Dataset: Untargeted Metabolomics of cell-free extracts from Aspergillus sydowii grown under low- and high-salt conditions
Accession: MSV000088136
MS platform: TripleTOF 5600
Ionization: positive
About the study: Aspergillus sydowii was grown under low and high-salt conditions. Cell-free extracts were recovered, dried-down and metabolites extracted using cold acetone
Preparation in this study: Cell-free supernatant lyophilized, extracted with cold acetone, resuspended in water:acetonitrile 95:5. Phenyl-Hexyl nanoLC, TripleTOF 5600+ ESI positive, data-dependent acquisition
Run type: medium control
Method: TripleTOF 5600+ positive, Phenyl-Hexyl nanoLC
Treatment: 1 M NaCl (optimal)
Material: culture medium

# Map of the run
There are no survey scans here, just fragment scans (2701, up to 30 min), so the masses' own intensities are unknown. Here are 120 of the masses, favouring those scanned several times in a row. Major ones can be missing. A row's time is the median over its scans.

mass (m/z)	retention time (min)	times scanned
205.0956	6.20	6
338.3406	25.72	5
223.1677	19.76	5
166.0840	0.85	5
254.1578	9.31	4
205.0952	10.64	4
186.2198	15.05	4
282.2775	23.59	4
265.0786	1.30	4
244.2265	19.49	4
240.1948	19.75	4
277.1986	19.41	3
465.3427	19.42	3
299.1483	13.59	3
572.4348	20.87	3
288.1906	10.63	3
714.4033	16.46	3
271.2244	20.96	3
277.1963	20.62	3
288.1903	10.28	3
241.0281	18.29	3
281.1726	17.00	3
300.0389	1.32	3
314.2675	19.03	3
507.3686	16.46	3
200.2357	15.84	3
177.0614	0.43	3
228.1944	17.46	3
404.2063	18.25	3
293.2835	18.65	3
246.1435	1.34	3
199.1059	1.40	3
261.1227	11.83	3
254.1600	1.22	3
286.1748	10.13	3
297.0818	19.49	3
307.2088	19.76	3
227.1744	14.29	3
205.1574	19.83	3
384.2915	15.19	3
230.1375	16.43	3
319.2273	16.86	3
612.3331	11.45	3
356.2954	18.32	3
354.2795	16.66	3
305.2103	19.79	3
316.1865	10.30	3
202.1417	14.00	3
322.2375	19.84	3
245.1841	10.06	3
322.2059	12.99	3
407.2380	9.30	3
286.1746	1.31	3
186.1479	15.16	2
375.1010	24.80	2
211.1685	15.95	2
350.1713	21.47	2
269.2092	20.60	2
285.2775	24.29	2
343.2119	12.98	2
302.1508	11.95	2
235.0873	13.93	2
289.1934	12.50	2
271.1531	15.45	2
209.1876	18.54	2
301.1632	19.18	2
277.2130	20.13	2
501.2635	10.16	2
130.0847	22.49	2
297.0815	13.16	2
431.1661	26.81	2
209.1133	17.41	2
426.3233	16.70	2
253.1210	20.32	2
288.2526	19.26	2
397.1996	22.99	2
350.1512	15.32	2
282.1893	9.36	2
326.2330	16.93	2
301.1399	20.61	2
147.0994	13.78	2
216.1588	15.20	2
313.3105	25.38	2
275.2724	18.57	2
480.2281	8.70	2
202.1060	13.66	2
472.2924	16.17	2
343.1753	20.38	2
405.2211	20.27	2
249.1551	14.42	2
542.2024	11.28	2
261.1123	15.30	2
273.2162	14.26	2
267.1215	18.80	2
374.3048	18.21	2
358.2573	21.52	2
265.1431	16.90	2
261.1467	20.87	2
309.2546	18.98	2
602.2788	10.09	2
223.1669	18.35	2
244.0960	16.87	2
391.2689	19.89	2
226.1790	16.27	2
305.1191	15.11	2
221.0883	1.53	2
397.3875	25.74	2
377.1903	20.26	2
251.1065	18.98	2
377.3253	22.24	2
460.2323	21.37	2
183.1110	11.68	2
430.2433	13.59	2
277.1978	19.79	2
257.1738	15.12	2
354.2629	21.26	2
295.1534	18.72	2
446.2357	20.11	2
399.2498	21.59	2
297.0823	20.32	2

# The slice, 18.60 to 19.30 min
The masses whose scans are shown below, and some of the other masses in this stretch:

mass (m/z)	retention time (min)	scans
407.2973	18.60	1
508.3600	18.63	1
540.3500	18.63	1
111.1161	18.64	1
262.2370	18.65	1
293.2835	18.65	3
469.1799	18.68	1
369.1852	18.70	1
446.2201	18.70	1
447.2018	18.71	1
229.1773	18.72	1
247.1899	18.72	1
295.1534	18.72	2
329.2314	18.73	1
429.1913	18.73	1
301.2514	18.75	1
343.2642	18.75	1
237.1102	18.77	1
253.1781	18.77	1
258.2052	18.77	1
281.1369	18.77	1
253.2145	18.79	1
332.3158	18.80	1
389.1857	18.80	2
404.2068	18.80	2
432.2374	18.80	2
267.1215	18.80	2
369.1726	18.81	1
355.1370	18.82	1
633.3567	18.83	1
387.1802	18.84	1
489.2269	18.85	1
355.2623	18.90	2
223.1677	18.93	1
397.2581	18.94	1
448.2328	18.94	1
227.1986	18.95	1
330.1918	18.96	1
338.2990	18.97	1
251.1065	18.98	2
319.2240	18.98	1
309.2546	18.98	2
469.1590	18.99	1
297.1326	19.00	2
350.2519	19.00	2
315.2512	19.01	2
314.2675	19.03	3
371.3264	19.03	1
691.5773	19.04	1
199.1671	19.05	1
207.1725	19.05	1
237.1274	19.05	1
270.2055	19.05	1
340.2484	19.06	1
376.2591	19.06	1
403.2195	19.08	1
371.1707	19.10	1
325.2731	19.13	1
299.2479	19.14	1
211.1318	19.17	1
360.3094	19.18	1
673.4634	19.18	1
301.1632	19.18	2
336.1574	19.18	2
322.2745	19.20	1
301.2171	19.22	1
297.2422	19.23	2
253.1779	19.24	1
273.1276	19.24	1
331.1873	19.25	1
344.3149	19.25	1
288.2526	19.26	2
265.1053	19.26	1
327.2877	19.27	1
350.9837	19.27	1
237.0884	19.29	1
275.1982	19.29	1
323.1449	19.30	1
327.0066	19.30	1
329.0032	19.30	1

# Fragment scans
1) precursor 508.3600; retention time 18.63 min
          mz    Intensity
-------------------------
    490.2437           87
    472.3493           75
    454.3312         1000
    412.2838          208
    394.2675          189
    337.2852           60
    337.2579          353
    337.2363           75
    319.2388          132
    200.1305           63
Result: Ion C29H50NO6+, likely [M+H]+ of C29H49NO6; structure open. (p = 0.73). Likely class: Steroids and steroid derivatives.
Structure candidates for C29H49NO6 [M+H]+, most likely first:
CC(C)OC(=O)CNC(=O)CCC(C)C1CCC2C3C(O)CC4CC(O)CCC4(C)C3CC(O)C12C (0.07)
Val-CA, CC(C)C(NC(=O)CCC(C)C1CCC2C3C(O)CC4CC(O)CCC4(C)C3CC(O)C12C)C(=O)O (0.05)
none of these (0.88)
Fragment ions:
472.3493 C29H46NO4+
454.3312 C29H44NO3+
337.2579 C17H37O6+
337.2363 C20H33O4+
200.1305 C10H18NO3+

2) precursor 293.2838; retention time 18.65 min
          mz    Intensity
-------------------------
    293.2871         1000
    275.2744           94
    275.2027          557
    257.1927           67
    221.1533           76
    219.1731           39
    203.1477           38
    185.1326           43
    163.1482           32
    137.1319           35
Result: Best ion formula, uncertain: C20H37O+. This scan alone may not settle the call.

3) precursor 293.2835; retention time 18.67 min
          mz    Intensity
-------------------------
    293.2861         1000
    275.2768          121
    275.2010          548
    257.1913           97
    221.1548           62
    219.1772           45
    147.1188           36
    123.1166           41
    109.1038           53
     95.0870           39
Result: Best ion formula, uncertain: C20H37O+. This scan alone may not settle the call.

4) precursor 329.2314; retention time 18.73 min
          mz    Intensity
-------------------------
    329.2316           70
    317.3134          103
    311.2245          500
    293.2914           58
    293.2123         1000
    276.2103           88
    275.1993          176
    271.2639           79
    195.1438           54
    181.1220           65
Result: Composition C18H33O5+; not identified further. (p = 0.95).
Fragment ions:
329.2316 C18H33O5+ precursor
311.2245 C18H31O4+
293.2123 C18H29O3+
275.1993 C18H27O2+
181.1220 C11H17O2+

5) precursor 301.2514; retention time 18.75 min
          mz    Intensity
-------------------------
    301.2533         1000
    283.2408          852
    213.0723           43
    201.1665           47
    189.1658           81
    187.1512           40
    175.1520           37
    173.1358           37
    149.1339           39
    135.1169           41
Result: Best ion formula, uncertain: C21H33O+. (p = 0.59).
Structure candidates for C21H32O [M+H]+, most likely first:
5alpha-Pregn-2-en-20-one, CC(=O)C1CCC2C3CCC4CC=CCC4(C)C3CCC12C (0.14)
CCC1CC2C3CCC(=O)C3(C)CCC2C2(C)CCCC=C12 (0.09)
C=C(C)C1CCC(C)=CC1C1=CC=C(CCCCC)CC1O (0.08)
none of these (0.69)
Fragment ions:
301.2533 C21H33O+ precursor
283.2408 C21H31+
201.1665 C15H21+
189.1658 C14H21+
187.1512 C14H19+
149.1339 C11H17+
135.1169 C10H15+

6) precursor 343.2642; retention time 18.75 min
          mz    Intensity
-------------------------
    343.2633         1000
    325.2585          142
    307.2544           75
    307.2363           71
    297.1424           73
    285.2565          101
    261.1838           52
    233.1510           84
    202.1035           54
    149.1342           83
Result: Best ion formula, uncertain: C23H35O2+.

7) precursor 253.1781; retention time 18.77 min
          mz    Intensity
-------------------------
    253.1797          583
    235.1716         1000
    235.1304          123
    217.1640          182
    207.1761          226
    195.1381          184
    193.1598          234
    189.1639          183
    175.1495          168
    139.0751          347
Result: Ion C15H25O3+, likely [M+H]+ of C15H24O3; structure open. (p = 0.93).
Fragment ions:
253.1797 C15H25O3+ precursor
235.1716 C15H23O2+
207.1761 C14H23O+
195.1381 C12H19O2+
193.1598 C13H21O+
189.1639 C14H21+
175.1495 C13H19+
139.0751 C8H11O2+

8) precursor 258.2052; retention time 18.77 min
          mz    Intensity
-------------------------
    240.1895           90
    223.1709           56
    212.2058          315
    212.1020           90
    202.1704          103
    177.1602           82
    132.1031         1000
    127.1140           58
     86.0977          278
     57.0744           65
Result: Best ion formula, uncertain: C14H28NO3+. This scan alone may not settle the call. (p = 0.66).
Fragment ions:
223.1709 C14H23O2+
132.1031 C6H14NO2+
127.1140 C8H15O+
86.0977 C5H12N+

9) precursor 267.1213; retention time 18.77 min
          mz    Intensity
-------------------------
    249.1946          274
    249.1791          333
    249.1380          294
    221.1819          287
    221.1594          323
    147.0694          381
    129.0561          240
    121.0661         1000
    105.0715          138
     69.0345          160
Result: Best ion formula, uncertain: C14H19O5+. This scan alone may not settle the call.

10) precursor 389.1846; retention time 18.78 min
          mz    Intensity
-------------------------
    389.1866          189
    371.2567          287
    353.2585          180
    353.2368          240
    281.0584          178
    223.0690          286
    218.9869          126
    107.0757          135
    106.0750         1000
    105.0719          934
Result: Best ion formula, uncertain: C22H27O6+. What was isolated is the M+2 isotope of that ion.

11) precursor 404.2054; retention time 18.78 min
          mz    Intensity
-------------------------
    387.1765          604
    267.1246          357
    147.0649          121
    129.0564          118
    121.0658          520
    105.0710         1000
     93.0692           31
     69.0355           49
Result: Ion C22H30NO6+, likely [M+NH4]+ of C22H26O6; structure open. (p = 0.99).
Structure candidates for C22H26O6 [M+NH4]+, most likely first:
Cc1ccc(C2OC3COC(c4ccc(C)cc4)OC3C(C(O)CO)O2)cc1 (0.47)
Cc1cccc(C2OC3COC(c4cccc(C)c4)OC3C(C(O)CO)O2)c1 (0.06)
Cc1ccccc1C1OC2COC(c3ccccc3C)OC2C(C(O)CO)O1 (0.05)
Cc1ccc(C2OCC(C3OC(c4ccc(C)cc4)OC3C(O)CO)O2)cc1 (0.04)
none of these (0.38)
Fragment ions:
267.1246 C14H19O5+
147.0649 C6H11O4+
129.0564 C6H9O3+
121.0658 C8H9O+
105.0710 C8H9+
69.0355 C4H5O+

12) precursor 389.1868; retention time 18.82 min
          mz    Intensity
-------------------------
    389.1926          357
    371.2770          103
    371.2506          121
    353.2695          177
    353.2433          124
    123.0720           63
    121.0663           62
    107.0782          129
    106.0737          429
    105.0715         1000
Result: Best ion formula, uncertain: C22H27O6+. What was isolated is the M+2 isotope of that ion.

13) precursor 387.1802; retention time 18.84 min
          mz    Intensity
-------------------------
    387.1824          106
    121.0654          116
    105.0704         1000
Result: Comes out with scan 11, and the two masses fit one molecule, C22H26O6, as [M+NH4]+ there and [M+H]+ here. [M+H]+ of C22H26O6; best candidate, uncertain: Cc1ccc(C2OC3COC(c4ccc(C)cc4)OC3C(C(O)CO)O2)cc1. (p = 0.66).
Structure candidates for C22H26O6 [M+H]+, most likely first:
Cc1ccc(C2OC3COC(c4ccc(C)cc4)OC3C(C(O)CO)O2)cc1 (0.66)
Cc1ccccc1C1OC2COC(c3ccccc3C)OC2C(C(O)CO)O1 (0.03)
none of these (0.31)
Fragment ions:
387.1824 C22H27O6+ precursor
121.0654 C8H9O+
105.0704 C8H9+

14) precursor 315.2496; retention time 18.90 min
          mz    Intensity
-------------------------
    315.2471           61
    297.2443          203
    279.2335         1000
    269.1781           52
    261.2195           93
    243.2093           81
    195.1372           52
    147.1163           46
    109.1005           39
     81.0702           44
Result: Best ion formula, uncertain: C18H35O4+. (p = 0.59).
Fragment ions:
297.2443 C18H33O3+
279.2335 C18H31O2+
243.2093 C18H27+
147.1163 C11H15+
81.0702 C6H9+

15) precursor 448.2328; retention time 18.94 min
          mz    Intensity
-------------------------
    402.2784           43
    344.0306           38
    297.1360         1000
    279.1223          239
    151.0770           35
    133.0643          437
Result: Ion C24H34NO7+, likely [M+NH4]+ of C24H30O7; structure open. (p = 0.94).
Fragment ions:
297.1360 C15H21O6+
279.1223 C15H19O5+
133.0643 C9H9O+

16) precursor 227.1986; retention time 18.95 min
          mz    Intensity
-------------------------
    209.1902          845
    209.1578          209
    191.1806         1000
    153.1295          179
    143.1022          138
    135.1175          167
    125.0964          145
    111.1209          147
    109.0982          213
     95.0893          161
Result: Tentatively delta-Tetradecalactone, CCCCCCCCCC1CCCC(=O)O1 or a related isomer (C14H26O2, [M+H]+). (p = 0.51).
Structure candidates for C14H26O2 [M+H]+, most likely first:
delta-Tetradecalactone, CCCCCCCCCC1CCCC(=O)O1 (0.36)
gamma-Tetradecalactone, CCCCCCCCCCC1CCC(=O)O1 (0.07)
8-heptyloxocan-2-one, CCCCCCCC1CCCCCC(=O)O1 (0.04)
none of these (0.53)
Fragment ions:
209.1902 C14H25O+
191.1806 C14H23+
153.1295 C10H17O+
125.0964 C8H13O+

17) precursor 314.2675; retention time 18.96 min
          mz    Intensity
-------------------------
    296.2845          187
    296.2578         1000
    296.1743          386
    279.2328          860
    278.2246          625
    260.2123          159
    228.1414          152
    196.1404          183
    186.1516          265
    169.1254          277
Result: Composition C18H36NO3+; not identified further. (p = 0.91).
Fragment ions:
296.2578 C18H34NO2+
279.2328 C18H31O2+
186.1516 C10H20NO2+

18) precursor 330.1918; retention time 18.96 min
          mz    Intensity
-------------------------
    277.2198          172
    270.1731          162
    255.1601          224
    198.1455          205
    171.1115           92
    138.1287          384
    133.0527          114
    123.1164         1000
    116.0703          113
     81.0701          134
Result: Ion C16H28NO6+, likely [M+H]+ of C16H27NO6; structure open. (p = 0.97).
Fragment ions:
270.1731 C14H24NO4+
255.1601 C14H23O4+
138.1287 C9H16N+
123.1164 C9H15+
116.0703 C5H10NO2+
81.0701 C6H9+

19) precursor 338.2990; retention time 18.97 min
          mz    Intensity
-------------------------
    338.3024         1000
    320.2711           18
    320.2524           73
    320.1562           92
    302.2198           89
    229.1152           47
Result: Composition C19H41NNaO2+; not identified further. This ion alone may not settle the call.

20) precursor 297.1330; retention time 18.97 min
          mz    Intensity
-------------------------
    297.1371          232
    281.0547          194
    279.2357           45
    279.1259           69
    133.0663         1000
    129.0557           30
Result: Best ion formula, uncertain: C15H21O6+. Possibly formed in the source. (p = 0.70).
Fragment ions:
297.1371 C15H21O6+ precursor
279.1259 C15H19O5+
133.0663 C9H9O+

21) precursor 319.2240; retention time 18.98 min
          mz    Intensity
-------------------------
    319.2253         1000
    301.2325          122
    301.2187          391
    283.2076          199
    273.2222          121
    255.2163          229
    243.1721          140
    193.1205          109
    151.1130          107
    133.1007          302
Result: [M+H]+ of C20H30O3; best candidate, uncertain: Steviol, C=C1CC23CCC4C(C)(C(=O)O)CCCC4(C)C2CCC1(O)C3.

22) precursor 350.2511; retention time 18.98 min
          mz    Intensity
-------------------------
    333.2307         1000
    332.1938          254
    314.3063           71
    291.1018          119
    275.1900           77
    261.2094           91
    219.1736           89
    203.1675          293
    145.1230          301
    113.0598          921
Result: Composition C17H36NO6+; not identified further. (p = 0.95).
Fragment ions:
333.2307 C17H33O6+
261.2094 C14H29O4+
219.1736 C15H23O+
145.1230 C8H17O2+
113.0598 C6H9O2+

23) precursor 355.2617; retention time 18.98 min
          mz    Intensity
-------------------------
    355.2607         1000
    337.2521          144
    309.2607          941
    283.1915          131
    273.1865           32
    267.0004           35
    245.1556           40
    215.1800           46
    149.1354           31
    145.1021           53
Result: Ion C24H35O2+, likely [M+H]+ of C24H34O2; structure open. This scan alone may not settle the call. (p = 0.71).
Fragment ions:
337.2521 C24H33O+
309.2607 C23H33+
245.1556 C16H21O2+
215.1800 C16H23+
145.1021 C11H13+

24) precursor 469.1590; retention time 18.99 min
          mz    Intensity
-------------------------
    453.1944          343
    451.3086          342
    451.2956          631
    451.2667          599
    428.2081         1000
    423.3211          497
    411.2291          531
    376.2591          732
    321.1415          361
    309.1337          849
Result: Comes out with scan 15, and the two masses fit one molecule, C24H30O7, as [M+NH4]+ there and [M+K]+ here. The ion is then C24H30KO7+.

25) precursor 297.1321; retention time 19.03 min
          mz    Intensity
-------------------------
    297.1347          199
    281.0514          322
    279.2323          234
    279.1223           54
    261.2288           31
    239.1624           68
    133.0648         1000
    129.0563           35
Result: Best ion formula, uncertain: C15H21O6+. Possibly formed in the source. (p = 0.56).
Fragment ions:
297.1347 C15H21O6+ precursor
279.1223 C15H19O5+
133.0648 C9H9O+

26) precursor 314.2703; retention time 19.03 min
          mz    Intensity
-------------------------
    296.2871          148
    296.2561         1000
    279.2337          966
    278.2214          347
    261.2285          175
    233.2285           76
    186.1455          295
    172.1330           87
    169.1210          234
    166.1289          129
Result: Best ion formula, uncertain: C18H36NO3+.

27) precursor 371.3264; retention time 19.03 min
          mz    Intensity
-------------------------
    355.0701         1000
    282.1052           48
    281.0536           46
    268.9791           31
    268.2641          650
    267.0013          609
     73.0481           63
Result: Best ion formula, uncertain: C21H43N2O3+. Much of the strong signal is not assigned to this ion.

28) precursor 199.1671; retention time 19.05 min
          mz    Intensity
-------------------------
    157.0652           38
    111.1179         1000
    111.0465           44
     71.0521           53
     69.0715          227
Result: Composition C12H23O2+; not identified further. (p = 0.92).
Fragment ions:
111.1179 C8H15+
69.0715 C5H9+

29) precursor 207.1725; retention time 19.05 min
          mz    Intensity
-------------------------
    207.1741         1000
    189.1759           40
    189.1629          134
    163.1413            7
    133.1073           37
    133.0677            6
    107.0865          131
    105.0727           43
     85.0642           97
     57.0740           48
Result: Best ion formula, uncertain: C14H23O+. This scan alone may not settle the call. (p = 0.67).
Fragment ions:
207.1741 C14H23O+ precursor
189.1629 C14H21+
107.0865 C8H11+
85.0642 C5H9O+

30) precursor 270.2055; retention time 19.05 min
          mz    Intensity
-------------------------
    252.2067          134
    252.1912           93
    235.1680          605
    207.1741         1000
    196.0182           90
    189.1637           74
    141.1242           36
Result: Best ion formula, uncertain: C15H28NO3+. (p = 0.54).
Fragment ions:
235.1680 C15H23O2+
207.1741 C14H23O+
189.1637 C14H21+

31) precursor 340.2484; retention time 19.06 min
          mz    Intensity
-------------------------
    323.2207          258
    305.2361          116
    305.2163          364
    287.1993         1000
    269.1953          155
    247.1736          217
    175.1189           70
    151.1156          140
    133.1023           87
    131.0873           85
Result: Composition C19H34NO4+; not identified further. (p = 0.91).
Fragment ions:
323.2207 C19H31O4+
305.2163 C19H29O3+
287.1993 C19H27O2+
133.1023 C10H13+
131.0873 C10H11+

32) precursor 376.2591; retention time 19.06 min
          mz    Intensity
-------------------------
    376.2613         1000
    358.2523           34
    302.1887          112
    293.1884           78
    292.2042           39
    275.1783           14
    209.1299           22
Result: [M+H]+ of C21H33N3O3, probably CC(C)(C)C(=O)Nc1cc(NC(=O)C(C)(C)C)cc(NC(=O)C(C)(C)C)c1. (p = 0.76). Likely class: Benzene and substituted derivatives.
Structure candidates for C21H33N3O3 [M+H]+, most likely first:
CC(C)(C)C(=O)Nc1cc(NC(=O)C(C)(C)C)cc(NC(=O)C(C)(C)C)c1 (0.76)
none of these (0.24)
Fragment ions:
376.2613 C21H34N3O3+ precursor
358.2523 C21H32N3O2+
302.1887 C17H24N3O2+
275.1783 C16H23N2O2+ (piece *c1cc(NC(=O)C(C)(C)C)cc(NC(=O)C(C)(C)C)c1)
209.1299 C11H17N2O2+

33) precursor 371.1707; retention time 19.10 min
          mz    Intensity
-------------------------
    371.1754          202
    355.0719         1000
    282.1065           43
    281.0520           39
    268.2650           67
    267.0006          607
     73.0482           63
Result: Likely siloxane background ion. (p = 0.95)

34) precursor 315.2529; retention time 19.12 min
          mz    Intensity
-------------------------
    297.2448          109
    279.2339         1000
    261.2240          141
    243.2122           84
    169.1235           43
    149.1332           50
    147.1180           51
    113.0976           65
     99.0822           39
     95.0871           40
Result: Ion C18H35O4+, likely [M+H]+ of C18H34O4; structure open. (p = 0.85).
Fragment ions:
297.2448 C18H33O3+
279.2339 C18H31O2+
261.2240 C18H29O+
243.2122 C18H27+
169.1235 C10H17O2+
149.1332 C11H17+
147.1180 C11H15+
113.0976 C7H13O+

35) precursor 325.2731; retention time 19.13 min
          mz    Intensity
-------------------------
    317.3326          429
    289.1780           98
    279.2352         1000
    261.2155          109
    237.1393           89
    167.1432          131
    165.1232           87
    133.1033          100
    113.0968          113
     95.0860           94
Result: Best ion formula, uncertain: C20H37O3+. (p = 0.81).
Fragment ions:
279.2352 C18H31O2+
167.1432 C11H19O+
133.1033 C10H13+
113.0968 C7H13O+
95.0860 C7H11+

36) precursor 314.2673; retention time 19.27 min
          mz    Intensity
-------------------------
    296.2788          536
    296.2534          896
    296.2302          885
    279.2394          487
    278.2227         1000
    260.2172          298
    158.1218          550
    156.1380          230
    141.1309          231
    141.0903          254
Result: Best ion formula, uncertain: C18H36NO3+. This scan alone may not settle the call.

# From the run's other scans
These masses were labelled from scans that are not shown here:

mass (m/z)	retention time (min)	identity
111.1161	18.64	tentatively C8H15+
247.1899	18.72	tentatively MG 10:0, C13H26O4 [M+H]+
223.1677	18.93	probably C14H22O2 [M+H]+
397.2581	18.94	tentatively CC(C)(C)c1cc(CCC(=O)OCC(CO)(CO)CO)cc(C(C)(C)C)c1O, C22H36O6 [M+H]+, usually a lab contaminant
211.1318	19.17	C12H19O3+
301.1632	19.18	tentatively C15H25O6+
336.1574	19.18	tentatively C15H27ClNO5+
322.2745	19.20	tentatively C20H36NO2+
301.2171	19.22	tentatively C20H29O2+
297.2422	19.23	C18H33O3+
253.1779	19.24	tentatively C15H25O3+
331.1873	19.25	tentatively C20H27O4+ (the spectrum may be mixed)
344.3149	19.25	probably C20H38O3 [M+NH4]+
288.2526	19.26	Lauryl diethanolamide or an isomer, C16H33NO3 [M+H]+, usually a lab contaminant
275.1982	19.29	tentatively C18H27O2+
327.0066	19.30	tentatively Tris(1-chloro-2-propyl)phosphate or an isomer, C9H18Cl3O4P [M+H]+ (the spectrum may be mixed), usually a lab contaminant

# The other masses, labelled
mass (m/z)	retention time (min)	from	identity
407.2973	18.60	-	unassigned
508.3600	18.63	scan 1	probably C29H49NO6 [M+H]+
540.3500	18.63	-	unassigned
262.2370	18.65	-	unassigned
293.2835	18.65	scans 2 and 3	tentatively C20H37O+
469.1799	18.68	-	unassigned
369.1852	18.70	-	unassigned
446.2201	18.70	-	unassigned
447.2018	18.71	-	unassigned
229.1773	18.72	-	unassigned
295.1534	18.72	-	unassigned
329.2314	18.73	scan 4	C18H33O5+
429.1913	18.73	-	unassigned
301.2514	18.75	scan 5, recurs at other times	tentatively C21H33O+ (perhaps background, or a peak's tail)
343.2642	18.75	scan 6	tentatively C23H35O2+
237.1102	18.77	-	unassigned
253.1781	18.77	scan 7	probably C15H24O3 [M+H]+
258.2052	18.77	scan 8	tentatively C14H28NO3+
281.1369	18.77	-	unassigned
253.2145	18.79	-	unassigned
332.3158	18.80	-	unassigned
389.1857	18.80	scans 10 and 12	perhaps an isotope peak of C22H27O6+
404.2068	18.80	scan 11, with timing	probably [M+NH4]+ of the molecule that gives 387.1802 (C22H26O6)
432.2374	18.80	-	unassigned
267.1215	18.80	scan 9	tentatively C14H19O5+
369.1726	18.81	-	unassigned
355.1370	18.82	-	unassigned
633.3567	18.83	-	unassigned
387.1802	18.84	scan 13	tentatively Cc1ccc(C2OC3COC(c4ccc(C)cc4)OC3C(C(O)CO)O2)cc1, C22H26O6 [M+H]+
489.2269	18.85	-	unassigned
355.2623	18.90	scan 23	probably C24H34O2 [M+H]+
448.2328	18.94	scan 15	probably C24H30O7 [M+NH4]+
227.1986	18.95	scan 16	tentatively delta-Tetradecalactone or an isomer, C14H26O2 [M+H]+
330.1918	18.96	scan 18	probably C16H27NO6 [M+H]+
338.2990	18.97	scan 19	probably C19H41NNaO2+
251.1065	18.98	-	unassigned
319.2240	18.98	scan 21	tentatively Steviol, C20H30O3 [M+H]+
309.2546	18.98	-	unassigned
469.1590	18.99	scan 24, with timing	probably [M+K]+ of the molecule that gives 448.2328 (C24H30O7)
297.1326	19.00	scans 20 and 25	tentatively C15H21O6+
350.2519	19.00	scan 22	C17H36NO6+
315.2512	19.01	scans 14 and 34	probably C18H34O4 [M+H]+
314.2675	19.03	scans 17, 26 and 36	C18H36NO3+
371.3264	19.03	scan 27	tentatively C21H43N2O3+ (the spectrum may be mixed)
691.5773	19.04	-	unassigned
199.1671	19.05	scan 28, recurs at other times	C12H23O2+ (perhaps background, or a peak's tail)
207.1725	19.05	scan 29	tentatively C14H23O+
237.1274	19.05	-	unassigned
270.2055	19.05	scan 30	tentatively C15H28NO3+
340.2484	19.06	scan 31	C19H34NO4+
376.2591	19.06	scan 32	likely CC(C)(C)C(=O)Nc1cc(NC(=O)C(C)(C)C)cc(NC(=O)C(C)(C)C)c1, C21H33N3O3 [M+H]+, usually a lab contaminant
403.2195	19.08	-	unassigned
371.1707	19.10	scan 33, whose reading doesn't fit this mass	unassigned
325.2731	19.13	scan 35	tentatively C20H37O3+
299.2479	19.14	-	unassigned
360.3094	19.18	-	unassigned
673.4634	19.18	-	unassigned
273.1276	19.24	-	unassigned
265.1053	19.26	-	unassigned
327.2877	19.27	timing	probably [M+H]+ of the molecule that gives 344.3149 (C20H38O3)
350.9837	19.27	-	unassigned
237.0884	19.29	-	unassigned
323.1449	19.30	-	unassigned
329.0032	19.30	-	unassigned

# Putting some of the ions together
- At 18.84 min, 2 masses probably come from one molecule, tentatively Cc1ccc(C2OC3COC(c4ccc(C)cc4)OC3C(C(O)CO)O2)cc1 (C22H26O6): 387.1802 [M+H]+ and 404.2068 [M+NH4]+.
- At 18.94 min, 2 masses probably come from one molecule, C24H30O7: 448.2328 [M+NH4]+ and 469.1590 [M+K]+.
- At 19.25 min, 2 masses probably come from one molecule, C20H38O3: 344.3149 [M+NH4]+ and 327.2877 [M+H]+.